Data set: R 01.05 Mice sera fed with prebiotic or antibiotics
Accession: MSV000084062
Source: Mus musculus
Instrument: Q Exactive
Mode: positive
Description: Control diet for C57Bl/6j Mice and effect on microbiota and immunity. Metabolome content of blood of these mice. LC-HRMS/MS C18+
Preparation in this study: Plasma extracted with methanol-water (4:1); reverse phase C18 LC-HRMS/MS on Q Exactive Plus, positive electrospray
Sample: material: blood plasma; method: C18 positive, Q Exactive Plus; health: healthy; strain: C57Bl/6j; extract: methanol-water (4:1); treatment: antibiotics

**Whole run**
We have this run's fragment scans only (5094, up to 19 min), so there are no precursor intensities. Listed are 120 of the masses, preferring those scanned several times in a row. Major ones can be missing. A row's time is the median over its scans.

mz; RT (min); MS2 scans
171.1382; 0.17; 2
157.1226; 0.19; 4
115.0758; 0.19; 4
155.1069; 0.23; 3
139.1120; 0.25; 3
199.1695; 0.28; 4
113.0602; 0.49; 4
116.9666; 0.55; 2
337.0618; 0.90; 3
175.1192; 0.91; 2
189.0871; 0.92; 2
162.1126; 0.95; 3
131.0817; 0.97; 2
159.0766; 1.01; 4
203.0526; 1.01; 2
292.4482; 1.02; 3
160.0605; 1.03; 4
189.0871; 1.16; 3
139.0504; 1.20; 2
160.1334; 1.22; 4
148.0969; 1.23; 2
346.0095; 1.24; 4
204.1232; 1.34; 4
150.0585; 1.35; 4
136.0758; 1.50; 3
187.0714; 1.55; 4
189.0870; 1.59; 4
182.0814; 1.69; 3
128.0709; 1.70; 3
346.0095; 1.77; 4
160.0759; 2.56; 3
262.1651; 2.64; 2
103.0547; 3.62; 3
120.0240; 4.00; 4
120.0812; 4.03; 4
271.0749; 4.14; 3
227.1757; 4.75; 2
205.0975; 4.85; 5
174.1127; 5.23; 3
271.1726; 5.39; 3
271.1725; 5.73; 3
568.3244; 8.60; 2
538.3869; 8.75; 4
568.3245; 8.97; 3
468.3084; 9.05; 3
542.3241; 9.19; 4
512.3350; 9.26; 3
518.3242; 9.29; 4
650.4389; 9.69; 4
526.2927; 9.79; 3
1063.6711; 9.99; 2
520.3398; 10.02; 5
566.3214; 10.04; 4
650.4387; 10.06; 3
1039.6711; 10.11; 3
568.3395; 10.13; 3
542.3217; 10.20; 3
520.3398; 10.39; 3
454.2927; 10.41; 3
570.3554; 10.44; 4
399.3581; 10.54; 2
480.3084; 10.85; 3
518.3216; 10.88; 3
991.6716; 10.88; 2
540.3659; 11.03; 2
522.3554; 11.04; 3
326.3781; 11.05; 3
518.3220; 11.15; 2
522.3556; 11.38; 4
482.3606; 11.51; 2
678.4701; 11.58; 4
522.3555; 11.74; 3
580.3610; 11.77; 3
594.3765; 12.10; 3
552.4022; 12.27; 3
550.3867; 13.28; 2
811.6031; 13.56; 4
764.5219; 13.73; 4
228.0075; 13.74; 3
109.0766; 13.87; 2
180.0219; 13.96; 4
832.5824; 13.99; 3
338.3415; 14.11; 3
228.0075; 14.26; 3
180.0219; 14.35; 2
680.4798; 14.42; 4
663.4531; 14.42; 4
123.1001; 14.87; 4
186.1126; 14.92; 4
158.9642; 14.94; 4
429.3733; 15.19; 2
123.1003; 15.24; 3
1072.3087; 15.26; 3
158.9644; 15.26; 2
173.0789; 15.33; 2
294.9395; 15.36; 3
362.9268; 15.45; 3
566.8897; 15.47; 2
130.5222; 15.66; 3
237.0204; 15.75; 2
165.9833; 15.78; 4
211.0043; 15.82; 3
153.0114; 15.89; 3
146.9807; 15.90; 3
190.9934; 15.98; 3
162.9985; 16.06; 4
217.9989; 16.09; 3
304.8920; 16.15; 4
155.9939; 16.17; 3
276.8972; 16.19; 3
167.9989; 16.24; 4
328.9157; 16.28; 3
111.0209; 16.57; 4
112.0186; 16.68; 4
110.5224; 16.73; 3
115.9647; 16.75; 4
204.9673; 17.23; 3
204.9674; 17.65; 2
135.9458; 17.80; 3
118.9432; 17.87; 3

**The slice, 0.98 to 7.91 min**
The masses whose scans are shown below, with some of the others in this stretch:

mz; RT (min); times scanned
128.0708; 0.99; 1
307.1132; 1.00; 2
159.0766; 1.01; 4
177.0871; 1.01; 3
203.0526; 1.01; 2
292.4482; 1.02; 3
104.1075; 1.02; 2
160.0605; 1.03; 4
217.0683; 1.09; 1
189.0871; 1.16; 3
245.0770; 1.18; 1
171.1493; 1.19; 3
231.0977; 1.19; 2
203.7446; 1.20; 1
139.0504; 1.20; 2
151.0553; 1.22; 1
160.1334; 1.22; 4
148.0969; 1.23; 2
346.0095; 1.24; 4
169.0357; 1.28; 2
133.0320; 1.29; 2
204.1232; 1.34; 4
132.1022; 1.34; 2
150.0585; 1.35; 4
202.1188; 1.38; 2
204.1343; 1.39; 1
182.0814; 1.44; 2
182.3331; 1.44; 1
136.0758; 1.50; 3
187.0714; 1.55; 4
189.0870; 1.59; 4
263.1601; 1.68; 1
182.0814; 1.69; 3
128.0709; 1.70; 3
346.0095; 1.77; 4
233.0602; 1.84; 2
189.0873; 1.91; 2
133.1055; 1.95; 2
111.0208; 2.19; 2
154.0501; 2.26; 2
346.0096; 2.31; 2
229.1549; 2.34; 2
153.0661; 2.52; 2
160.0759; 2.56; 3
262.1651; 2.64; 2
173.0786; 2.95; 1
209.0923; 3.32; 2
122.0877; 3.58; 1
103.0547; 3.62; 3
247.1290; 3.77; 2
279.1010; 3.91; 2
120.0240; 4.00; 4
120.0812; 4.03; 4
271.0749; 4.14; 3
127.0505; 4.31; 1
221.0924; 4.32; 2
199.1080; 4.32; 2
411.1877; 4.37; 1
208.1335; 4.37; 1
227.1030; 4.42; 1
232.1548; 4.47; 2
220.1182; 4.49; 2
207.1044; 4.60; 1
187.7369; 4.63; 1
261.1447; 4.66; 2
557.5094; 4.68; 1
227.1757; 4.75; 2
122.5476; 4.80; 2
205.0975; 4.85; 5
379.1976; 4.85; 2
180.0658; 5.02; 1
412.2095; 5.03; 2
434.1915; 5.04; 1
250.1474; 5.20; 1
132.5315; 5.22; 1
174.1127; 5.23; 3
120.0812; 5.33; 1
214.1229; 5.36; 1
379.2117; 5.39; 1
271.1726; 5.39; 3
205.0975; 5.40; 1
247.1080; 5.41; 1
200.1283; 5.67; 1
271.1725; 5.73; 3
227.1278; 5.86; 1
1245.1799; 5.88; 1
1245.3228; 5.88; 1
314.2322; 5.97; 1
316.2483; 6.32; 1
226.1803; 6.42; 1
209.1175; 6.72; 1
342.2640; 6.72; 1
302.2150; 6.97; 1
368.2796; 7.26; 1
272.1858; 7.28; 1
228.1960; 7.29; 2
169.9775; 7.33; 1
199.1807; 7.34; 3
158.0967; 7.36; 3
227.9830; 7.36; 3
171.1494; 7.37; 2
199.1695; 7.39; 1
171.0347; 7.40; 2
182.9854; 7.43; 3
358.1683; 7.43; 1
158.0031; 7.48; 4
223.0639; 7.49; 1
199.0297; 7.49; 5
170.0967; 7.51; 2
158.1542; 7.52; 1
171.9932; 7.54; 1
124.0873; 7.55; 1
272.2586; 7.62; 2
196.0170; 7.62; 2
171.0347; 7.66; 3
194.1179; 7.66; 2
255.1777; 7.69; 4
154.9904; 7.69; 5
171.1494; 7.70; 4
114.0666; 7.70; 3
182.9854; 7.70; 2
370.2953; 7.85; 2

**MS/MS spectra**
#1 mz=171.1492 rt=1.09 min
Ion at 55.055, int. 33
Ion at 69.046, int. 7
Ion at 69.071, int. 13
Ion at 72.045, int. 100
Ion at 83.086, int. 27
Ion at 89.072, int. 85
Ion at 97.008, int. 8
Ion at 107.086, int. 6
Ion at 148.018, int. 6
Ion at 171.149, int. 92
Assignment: Likely formula C9H18N2O ([M+H]+, ion C9H19N2O+).
Fragment ions: 171.149 precursor | 107.086 C8H11+ | 89.072 C3H9N2O+ (loss of C6H10) | 83.086 C6H11+ (loss of C3H8N2O) | 72.045 C3H6NO+ (loss of C6H13N) | 69.071 C5H9+ | 69.046 C3H5N2+ | 55.055 C4H7+
Possible structures for C9H18N2O [M+H]+ (probability): 3-Cyclohexyl-1,1-dimethylurea, CN(C)C(=O)NC1CCCCC1 (0.37) | none of these (0.63)

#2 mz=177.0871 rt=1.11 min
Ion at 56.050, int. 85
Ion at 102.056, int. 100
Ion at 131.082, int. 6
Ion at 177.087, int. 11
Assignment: Likely Ethylenediaminediacetic acid, O=C(O)CNCCNCC(=O)O (C6H12N2O4, [M+H]+).
Fragment ions: 177.087 precursor | 131.082 C5H11N2O2+ (loss of CH2O2) | 102.056 C4H8NO2+ (piece *CCNCC(=O)O) | 56.050 C3H6N+
Possible structures for C6H12N2O4 [M+H]+ (probability): Ethylenediaminediacetic acid, O=C(O)CNCCNCC(=O)O (0.72) | 2-[2-aminoethyl(carboxymethyl)amino]acetic acid, NCCN(CC(=O)O)CC(=O)O (0.11) | none of these (0.17)

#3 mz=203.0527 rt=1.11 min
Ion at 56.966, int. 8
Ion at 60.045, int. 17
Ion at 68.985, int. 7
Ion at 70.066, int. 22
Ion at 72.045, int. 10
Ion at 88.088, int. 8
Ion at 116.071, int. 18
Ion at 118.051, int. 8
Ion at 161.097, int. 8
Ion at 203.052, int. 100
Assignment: Not annotated.

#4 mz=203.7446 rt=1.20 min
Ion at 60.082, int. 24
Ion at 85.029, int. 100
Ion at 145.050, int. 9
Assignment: No confident match or formula.

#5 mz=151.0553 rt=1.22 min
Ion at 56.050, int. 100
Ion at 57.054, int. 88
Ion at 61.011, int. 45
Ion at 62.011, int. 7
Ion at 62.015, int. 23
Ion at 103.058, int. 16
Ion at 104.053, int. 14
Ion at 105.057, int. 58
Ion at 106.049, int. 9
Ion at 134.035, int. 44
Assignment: Unknown.

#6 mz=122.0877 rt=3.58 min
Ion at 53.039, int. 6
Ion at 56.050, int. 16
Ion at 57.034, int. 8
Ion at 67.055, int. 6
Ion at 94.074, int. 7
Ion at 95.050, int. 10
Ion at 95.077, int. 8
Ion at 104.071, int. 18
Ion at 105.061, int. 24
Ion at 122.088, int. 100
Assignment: Mass differences fit NH3 to 105.061, HCN to 95.077.

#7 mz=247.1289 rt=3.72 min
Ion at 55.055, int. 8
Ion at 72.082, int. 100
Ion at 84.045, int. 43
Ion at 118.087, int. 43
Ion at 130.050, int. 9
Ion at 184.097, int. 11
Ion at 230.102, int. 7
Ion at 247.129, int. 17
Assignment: Likely gamma-glutamylvaline, CC(C)C(NC(=O)CCC(N)C(=O)O)C(=O)O (C10H18N2O5, [M+H]+).
Fragment ions: 247.129 precursor | 230.102 C10H16NO5+ (loss of NH3) | 184.097 C9H14NO3+ (loss of CH5NO2) | 130.050 C5H8NO3+ (piece *C(=O)CCC(N)C(=O)O) | 118.087 C5H12NO2+ (piece *NC(C(=O)O)C(C)C) | 84.045 C4H6NO+ | 72.082 C4H10N+ valine immonium | 55.055 C4H7+
Possible structures for C10H18N2O5 [M+H]+ (probability): gamma-glutamylvaline, CC(C)C(NC(=O)CCC(N)C(=O)O)C(=O)O (0.71) | 2-amino-5-[[(1S)-1-carboxybutyl]amino]-5-oxopentanoic acid, CCCC(NC(=O)CCC(N)C(=O)O)C(=O)O (0.04) | none of these (0.25)

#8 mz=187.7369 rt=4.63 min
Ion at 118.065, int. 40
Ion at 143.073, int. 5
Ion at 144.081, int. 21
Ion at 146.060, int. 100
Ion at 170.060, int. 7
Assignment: Unknown.

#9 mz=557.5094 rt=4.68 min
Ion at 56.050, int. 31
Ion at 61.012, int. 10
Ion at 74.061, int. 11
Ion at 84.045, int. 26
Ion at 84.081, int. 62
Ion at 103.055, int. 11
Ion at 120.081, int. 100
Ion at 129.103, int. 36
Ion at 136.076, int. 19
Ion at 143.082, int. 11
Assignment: Not annotated.

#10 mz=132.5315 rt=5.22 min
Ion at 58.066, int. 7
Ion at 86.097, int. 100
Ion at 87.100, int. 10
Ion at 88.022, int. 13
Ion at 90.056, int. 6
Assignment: Unknown.

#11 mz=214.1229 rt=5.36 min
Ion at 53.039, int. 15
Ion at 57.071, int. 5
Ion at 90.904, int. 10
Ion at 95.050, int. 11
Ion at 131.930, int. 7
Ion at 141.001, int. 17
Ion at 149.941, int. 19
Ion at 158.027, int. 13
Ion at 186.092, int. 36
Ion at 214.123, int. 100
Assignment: Composition C14H16NO+; not identified further.

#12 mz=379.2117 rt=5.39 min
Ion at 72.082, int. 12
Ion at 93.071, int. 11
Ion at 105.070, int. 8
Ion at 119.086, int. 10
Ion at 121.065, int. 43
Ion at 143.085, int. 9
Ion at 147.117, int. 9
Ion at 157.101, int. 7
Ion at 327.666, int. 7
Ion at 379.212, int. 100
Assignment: Best ion formula, uncertain: C21H31O6+.
Fragment ions: 379.212 precursor | 157.101 C12H13+ | 147.117 C11H15+ | 121.065 C8H9O+ | 119.086 C9H11+ | 105.070 C8H9+ | 93.071 C7H9+
Possible structures for C21H30O6 [M+H]+ (probability): CC12CCC(=O)C=C1CCC1C2C(O)CC23COC(O)(CO)C2(O)CCC13 (0.18) | CC12CCC(=O)C=C1CCC1C2C(O)CC2(C)C1CC(O)C2(O)C(=O)CO (0.09) | CC12CCC(=O)C=C1CCC1C2C(O)CC2(C)C1CCC2(O)C(O)C(=O)O (0.04) | none of these (0.69)

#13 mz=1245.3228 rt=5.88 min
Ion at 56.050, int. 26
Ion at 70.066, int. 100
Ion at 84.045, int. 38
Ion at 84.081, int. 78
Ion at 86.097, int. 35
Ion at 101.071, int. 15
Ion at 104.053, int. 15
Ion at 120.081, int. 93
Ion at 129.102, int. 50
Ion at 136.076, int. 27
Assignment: Unknown.

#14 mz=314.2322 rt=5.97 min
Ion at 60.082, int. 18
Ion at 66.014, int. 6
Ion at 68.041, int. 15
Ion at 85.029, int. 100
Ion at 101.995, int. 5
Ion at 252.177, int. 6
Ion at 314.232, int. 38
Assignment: Best ion formula, uncertain: C17H32NO4+. Likely class: Fatty Acyls.
Fragment ions: 314.232 precursor | 85.029 C4H5O2+ | 60.082 C3H10N+

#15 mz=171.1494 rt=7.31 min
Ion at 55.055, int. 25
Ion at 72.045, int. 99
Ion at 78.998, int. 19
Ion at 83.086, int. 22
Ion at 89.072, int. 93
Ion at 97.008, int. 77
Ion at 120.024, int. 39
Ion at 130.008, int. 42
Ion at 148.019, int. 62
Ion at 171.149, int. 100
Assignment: Likely formula C9H18N2O ([M+H]+, ion C9H19N2O+).

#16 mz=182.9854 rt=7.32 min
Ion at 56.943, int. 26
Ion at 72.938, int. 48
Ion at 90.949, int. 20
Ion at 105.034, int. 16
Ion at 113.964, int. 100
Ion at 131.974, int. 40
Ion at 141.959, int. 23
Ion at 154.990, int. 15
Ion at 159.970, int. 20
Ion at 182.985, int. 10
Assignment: Likely inorganic or metal-containing ion.

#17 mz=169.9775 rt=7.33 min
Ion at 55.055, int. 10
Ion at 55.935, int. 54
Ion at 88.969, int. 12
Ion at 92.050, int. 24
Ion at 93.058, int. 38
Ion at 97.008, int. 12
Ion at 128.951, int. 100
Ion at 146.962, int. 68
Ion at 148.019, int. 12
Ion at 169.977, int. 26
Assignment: Likely inorganic or metal-containing ion.

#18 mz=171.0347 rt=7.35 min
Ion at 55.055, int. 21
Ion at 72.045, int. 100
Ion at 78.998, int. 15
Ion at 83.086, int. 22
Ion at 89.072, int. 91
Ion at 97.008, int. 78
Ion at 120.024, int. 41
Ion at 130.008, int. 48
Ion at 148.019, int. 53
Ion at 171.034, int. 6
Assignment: Unknown.

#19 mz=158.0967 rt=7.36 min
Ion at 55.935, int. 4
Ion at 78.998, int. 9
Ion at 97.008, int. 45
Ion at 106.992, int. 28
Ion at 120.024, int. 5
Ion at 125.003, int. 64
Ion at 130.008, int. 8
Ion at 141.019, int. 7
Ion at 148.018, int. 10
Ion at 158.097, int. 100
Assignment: Best ion formula, uncertain: C11H12N+. Possibly formed in the source. Much of the strong signal is not assigned to this ion.

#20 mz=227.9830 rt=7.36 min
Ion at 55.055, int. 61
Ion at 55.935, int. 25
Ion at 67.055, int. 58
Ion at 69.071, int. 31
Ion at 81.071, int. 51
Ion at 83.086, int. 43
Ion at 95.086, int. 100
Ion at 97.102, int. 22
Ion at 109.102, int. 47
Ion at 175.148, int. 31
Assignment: Likely inorganic or metal-containing ion. A better scan would help confirm this.

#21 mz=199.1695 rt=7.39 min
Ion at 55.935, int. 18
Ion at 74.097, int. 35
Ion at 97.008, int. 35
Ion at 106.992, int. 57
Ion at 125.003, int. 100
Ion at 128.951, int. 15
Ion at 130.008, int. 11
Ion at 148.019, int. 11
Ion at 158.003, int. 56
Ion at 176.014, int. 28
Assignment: Best ion formula, uncertain: C12H23O2+. This spectrum alone may not be enough to confirm it. Much of the strong signal is not assigned to this ion.

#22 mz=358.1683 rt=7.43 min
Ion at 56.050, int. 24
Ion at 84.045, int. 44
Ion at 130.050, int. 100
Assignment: Formula candidates: C17H28NO5S+ 0.87. Assuming C17H28NO5S+: fragment formulas: 130.050 C5H8NO3+, 84.045 C4H6NO+, 56.050 C3H6N+.

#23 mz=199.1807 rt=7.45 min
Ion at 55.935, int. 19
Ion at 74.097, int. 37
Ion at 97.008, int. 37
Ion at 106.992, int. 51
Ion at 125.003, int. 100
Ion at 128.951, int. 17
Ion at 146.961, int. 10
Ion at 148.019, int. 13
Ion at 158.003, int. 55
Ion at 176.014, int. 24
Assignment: Best ion formula, uncertain: C11H23N2O+. A better scan would help confirm this. Much of the strong signal is not assigned to this ion.

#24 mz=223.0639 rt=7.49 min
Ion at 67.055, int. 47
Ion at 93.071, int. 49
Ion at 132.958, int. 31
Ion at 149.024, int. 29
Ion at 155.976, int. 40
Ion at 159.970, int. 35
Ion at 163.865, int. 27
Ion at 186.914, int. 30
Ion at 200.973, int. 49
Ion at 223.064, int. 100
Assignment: Likely inorganic or metal-containing ion. A better scan would help confirm this.

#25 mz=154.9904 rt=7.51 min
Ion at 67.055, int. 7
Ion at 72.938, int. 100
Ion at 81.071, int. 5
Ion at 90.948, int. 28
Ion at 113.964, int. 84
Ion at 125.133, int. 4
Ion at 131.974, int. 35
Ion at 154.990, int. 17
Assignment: Likely inorganic or metal-containing ion.

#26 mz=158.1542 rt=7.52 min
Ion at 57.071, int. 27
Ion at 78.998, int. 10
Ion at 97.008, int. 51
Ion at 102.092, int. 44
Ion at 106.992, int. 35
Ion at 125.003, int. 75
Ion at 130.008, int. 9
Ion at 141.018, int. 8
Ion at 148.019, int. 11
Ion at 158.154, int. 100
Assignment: Likely formula C9H19NO ([M+H]+, ion C9H20NO+).

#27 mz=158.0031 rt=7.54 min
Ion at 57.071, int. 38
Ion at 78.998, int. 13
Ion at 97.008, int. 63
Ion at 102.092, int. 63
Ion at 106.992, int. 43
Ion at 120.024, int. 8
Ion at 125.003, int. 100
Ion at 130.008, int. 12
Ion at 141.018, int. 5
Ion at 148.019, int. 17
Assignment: Mass differences fit CO to 130.008.

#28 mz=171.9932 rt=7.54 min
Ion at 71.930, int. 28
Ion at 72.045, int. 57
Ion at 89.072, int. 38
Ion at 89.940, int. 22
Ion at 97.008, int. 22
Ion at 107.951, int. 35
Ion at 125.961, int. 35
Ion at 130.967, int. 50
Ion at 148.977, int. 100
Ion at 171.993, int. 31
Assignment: Likely inorganic or metal-containing ion.

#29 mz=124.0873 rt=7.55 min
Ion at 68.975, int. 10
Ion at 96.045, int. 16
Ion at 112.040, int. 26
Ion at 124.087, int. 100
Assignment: Best ion formula, uncertain: C6H10N3+.

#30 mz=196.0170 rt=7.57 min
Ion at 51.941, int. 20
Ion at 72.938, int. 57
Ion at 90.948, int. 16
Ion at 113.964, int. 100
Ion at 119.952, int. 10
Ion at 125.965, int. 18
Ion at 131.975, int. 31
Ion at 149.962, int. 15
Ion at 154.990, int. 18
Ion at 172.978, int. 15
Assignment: Likely inorganic or metal-containing ion.

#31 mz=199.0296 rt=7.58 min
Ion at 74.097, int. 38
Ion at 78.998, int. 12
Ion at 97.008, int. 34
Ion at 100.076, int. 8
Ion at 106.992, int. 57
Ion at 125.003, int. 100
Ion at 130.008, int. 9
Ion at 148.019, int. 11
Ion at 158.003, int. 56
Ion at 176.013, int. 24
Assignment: No annotation.

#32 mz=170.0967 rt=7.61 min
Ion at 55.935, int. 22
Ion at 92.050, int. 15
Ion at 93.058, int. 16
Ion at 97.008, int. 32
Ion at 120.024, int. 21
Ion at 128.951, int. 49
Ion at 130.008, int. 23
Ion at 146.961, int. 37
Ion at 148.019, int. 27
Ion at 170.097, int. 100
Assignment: Best ion formula, uncertain: C12H12N+. Much of the strong signal is not assigned to this ion.

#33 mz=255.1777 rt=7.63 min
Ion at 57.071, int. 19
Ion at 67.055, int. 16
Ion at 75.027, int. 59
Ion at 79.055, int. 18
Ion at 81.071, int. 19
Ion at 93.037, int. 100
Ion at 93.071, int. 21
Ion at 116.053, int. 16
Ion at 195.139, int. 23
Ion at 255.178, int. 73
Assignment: Formula candidates: C15H27OS+ 0.65. Assuming C15H27OS+: assigned ions: 93.071 C7H9+, 93.037 C3H9OS+, 81.071 C6H9+, 79.055 C6H7+, 75.027 C3H7S+, 67.055 C5H7+, 57.071 C4H9+.

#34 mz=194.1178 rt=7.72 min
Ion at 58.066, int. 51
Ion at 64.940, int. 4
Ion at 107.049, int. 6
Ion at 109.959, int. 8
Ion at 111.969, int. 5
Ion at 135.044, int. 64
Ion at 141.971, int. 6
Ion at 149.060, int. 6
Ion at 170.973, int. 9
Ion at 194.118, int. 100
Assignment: Tentatively (4-carboxyphenyl)methyl-trimethylazanium, C[N+](C)(C)Cc1ccc(C(=O)O)cc1 (C11H16NO2, [M]+).
Fragment ions: 194.118 precursor | 149.060 C9H9O2+ (loss of C2H7N) | 135.044 C8H7O2+ (loss of C3H9N) | 107.049 C7H7O+ (loss of C4H9NO) | 58.066 C3H8N+
Possible structures for C11H16NO2 [M]+ (probability): (4-carboxyphenyl)methyl-trimethylazanium, C[N+](C)(C)Cc1ccc(C(=O)O)cc1 (0.56) | (3-carboxyphenyl)methyl-trimethylazanium, C[N+](C)(C)Cc1cccc(C(=O)O)c1 (0.06) | none of these (0.38)

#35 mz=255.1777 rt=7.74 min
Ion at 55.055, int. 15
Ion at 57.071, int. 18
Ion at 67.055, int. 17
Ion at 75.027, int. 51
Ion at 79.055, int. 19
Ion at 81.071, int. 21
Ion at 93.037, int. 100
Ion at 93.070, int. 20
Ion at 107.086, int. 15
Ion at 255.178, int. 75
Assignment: Formula candidates: C15H27OS+ 0.68. Assuming C15H27OS+: assigned ions: 107.086 C8H11+, 93.070 C7H9+, 93.037 C3H9OS+, 81.071 C6H9+, 79.055 C6H7+, 75.027 C3H7S+, 67.055 C5H7+, 57.071 C4H9+, 55.055 C4H7+.

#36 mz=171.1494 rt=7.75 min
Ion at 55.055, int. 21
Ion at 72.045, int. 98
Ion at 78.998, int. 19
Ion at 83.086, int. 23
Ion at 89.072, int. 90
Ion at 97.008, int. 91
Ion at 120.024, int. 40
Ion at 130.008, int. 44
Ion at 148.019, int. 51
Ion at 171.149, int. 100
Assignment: Likely formula C9H18N2O ([M+H]+, ion C9H19N2O+).

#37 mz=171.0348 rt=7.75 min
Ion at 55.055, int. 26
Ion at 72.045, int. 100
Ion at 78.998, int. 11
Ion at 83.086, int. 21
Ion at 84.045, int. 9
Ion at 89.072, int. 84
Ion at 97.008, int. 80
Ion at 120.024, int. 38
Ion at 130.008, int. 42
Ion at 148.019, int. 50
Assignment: Not annotated.

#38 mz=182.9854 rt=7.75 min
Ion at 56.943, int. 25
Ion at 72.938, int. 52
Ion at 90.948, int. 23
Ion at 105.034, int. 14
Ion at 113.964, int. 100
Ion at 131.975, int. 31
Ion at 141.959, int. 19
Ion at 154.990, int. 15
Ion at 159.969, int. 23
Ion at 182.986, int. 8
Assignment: Likely inorganic or metal-containing ion.

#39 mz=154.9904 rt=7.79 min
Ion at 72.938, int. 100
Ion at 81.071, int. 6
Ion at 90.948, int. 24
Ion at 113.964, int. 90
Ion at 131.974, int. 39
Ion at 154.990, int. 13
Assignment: Likely inorganic or metal-containing ion.

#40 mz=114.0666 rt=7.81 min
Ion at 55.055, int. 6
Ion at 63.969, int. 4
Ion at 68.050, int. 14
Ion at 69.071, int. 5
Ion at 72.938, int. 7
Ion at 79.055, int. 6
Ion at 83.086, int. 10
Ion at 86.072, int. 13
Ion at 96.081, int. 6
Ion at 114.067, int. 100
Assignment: Composition C4H8N3O+; not identified further.

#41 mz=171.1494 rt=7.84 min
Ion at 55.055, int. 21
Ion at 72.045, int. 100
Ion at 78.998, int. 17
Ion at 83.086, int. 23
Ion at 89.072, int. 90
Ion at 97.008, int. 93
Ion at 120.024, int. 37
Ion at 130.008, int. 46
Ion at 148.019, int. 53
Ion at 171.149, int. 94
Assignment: Likely formula C9H18N2O ([M+H]+, ion C9H19N2O+).

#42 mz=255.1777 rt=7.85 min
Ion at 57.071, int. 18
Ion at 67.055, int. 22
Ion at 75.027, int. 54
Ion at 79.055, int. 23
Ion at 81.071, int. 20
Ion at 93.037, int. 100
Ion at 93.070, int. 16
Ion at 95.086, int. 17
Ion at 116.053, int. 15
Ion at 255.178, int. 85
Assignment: Formula candidates: C15H27OS+ 0.69. Assuming C15H27OS+: assigned ions: 95.086 C7H11+, 93.070 C7H9+, 93.037 C3H9OS+, 81.071 C6H9+, 79.055 C6H7+, 75.027 C3H7S+, 67.055 C5H7+, 57.071 C4H9+.

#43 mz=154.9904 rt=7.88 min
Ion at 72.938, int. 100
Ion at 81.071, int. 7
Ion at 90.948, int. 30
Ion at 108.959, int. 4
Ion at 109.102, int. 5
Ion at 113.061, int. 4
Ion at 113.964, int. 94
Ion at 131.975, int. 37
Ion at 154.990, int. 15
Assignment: Likely inorganic or metal-containing ion.

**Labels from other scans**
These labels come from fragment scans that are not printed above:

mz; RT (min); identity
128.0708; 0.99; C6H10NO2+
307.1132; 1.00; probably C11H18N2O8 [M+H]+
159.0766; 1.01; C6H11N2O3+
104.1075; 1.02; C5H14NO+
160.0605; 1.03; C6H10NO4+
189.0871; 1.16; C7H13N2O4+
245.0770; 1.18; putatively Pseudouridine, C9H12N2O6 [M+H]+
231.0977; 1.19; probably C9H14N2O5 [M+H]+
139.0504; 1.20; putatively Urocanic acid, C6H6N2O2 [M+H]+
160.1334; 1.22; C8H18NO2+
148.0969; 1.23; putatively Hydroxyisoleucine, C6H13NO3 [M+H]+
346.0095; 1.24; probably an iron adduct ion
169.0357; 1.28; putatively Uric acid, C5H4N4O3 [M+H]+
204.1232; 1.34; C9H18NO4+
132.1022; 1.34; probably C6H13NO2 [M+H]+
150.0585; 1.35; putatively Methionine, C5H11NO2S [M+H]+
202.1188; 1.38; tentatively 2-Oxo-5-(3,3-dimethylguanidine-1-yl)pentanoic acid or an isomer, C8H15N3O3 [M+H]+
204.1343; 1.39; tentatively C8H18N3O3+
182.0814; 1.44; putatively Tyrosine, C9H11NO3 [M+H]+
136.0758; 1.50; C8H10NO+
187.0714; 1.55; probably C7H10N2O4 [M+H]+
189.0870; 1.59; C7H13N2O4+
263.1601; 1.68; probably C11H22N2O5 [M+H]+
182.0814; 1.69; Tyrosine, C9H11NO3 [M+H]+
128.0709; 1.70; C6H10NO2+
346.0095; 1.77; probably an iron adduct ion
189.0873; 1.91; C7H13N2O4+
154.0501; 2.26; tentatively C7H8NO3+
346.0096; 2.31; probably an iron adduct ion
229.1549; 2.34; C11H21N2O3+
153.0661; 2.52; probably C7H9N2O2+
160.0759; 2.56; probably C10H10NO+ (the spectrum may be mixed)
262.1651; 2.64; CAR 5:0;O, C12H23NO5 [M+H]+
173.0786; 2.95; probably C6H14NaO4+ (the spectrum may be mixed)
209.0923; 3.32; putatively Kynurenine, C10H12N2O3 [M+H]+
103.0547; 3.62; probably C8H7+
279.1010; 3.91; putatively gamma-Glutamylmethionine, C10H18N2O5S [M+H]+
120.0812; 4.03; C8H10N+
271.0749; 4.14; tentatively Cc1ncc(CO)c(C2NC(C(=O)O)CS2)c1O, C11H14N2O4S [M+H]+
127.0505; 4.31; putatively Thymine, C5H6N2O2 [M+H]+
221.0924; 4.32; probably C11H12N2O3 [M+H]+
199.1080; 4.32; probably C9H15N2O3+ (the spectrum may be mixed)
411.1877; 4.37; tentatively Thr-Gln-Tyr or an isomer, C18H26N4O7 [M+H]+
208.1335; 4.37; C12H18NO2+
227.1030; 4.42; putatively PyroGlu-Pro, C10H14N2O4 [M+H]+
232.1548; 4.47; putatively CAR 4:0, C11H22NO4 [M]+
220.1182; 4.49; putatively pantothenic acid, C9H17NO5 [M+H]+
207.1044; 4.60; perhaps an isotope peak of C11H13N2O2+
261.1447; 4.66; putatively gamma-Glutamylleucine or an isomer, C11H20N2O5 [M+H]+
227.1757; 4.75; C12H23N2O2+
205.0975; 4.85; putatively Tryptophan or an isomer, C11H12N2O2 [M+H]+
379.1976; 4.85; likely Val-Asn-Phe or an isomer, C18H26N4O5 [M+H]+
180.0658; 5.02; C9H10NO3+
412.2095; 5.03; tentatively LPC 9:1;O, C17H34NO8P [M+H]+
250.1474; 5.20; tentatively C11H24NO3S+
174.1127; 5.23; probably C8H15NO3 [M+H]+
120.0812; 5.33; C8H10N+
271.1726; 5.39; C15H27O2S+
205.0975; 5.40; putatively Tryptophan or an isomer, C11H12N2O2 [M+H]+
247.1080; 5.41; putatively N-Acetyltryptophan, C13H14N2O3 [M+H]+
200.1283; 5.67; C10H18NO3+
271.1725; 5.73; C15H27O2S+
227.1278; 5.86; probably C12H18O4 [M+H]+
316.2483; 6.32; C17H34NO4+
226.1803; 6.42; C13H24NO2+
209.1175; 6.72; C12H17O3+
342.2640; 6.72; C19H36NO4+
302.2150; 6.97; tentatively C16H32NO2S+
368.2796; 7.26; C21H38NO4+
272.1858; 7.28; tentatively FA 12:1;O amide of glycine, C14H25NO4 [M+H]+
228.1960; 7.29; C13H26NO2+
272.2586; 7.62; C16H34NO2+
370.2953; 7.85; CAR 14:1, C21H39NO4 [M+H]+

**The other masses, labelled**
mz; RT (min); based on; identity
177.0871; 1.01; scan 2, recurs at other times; likely Ethylenediaminediacetic acid, C6H12N2O4 [M+H]+ (perhaps background, or a peak's tail)
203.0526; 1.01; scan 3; unknown
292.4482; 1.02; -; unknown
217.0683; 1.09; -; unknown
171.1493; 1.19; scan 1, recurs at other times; probably C9H18N2O [M+H]+ (perhaps background, or a peak's tail)
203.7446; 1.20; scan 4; unknown
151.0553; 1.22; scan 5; unknown
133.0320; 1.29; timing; probably [M+H-NH3]+ of the molecule that gives 150.0585 (putatively Methionine)
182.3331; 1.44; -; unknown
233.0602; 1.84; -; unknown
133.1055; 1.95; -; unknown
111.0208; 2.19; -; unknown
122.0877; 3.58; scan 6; unknown
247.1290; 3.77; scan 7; likely gamma-glutamylvaline, C10H18N2O5 [M+H]+
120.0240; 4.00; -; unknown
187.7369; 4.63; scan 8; unknown
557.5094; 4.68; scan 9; unknown
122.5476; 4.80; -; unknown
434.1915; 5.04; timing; probably [M+Na]+ of the molecule that gives 412.2095 (tentatively LPC 9:1;O)
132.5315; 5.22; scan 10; unknown
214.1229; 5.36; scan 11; probably C14H16NO+
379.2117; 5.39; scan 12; tentatively C21H31O6+
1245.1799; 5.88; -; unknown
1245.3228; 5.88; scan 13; unknown
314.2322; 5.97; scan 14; tentatively C17H32NO4+
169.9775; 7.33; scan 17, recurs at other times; probably an inorganic or metal-containing ion (perhaps background, or a peak's tail)
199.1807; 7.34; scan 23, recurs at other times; tentatively C11H23N2O+ (the spectrum may be mixed) (perhaps background, or a peak's tail)
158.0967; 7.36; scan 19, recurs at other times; tentatively C11H12N+ (the spectrum may be mixed) (perhaps background, or a peak's tail)
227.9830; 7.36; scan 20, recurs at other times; probably an inorganic or metal-containing ion (perhaps background, or a peak's tail)
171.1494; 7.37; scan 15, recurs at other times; probably C9H18N2O [M+H]+ (perhaps background, or a peak's tail)
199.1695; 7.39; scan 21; tentatively C12H23O2+ (the spectrum may be mixed)
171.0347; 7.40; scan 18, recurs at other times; unknown (perhaps background, or a peak's tail)
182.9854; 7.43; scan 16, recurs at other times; probably an inorganic or metal-containing ion (perhaps background, or a peak's tail)
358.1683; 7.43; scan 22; unknown
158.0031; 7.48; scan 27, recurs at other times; unknown (perhaps background, or a peak's tail)
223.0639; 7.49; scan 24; probably an inorganic or metal-containing ion
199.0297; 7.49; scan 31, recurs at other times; unknown (perhaps background, or a peak's tail)
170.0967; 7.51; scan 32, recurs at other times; tentatively C12H12N+ (the spectrum may be mixed) (perhaps background, or a peak's tail)
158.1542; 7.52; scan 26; probably C9H19NO [M+H]+
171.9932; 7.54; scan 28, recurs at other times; probably an inorganic or metal-containing ion (perhaps background, or a peak's tail)
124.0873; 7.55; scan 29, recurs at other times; tentatively C6H10N3+ (perhaps background, or a peak's tail)
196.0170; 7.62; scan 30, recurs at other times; probably an inorganic or metal-containing ion (perhaps background, or a peak's tail)
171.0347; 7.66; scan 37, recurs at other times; unknown (perhaps background, or a peak's tail)
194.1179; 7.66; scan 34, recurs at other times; tentatively (4-carboxyphenyl)methyl-trimethylazanium, C11H16NO2 [M]+, usually a lab contaminant (perhaps background, or a peak's tail)
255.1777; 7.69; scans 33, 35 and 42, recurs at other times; unknown (perhaps background, or a peak's tail)
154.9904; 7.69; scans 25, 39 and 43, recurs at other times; probably an inorganic or metal-containing ion (perhaps background, or a peak's tail)
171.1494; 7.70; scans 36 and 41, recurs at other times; probably C9H18N2O [M+H]+ (perhaps background, or a peak's tail)
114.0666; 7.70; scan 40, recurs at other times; probably C4H8N3O+ (perhaps background, or a peak's tail)
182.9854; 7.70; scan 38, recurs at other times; probably an inorganic or metal-containing ion (perhaps background, or a peak's tail)

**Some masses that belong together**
- At 1.35 min, 2 masses probably come from one molecule, putatively Methionine (C5H11NO2S): 150.0585 [M+H]+ and 133.0320 [M+H-NH3]+.
- At 5.03 min, 2 masses probably come from one molecule, tentatively LPC 9:1;O (C17H34NO8P): 412.2095 [M+H]+ and 434.1915 [M+Na]+.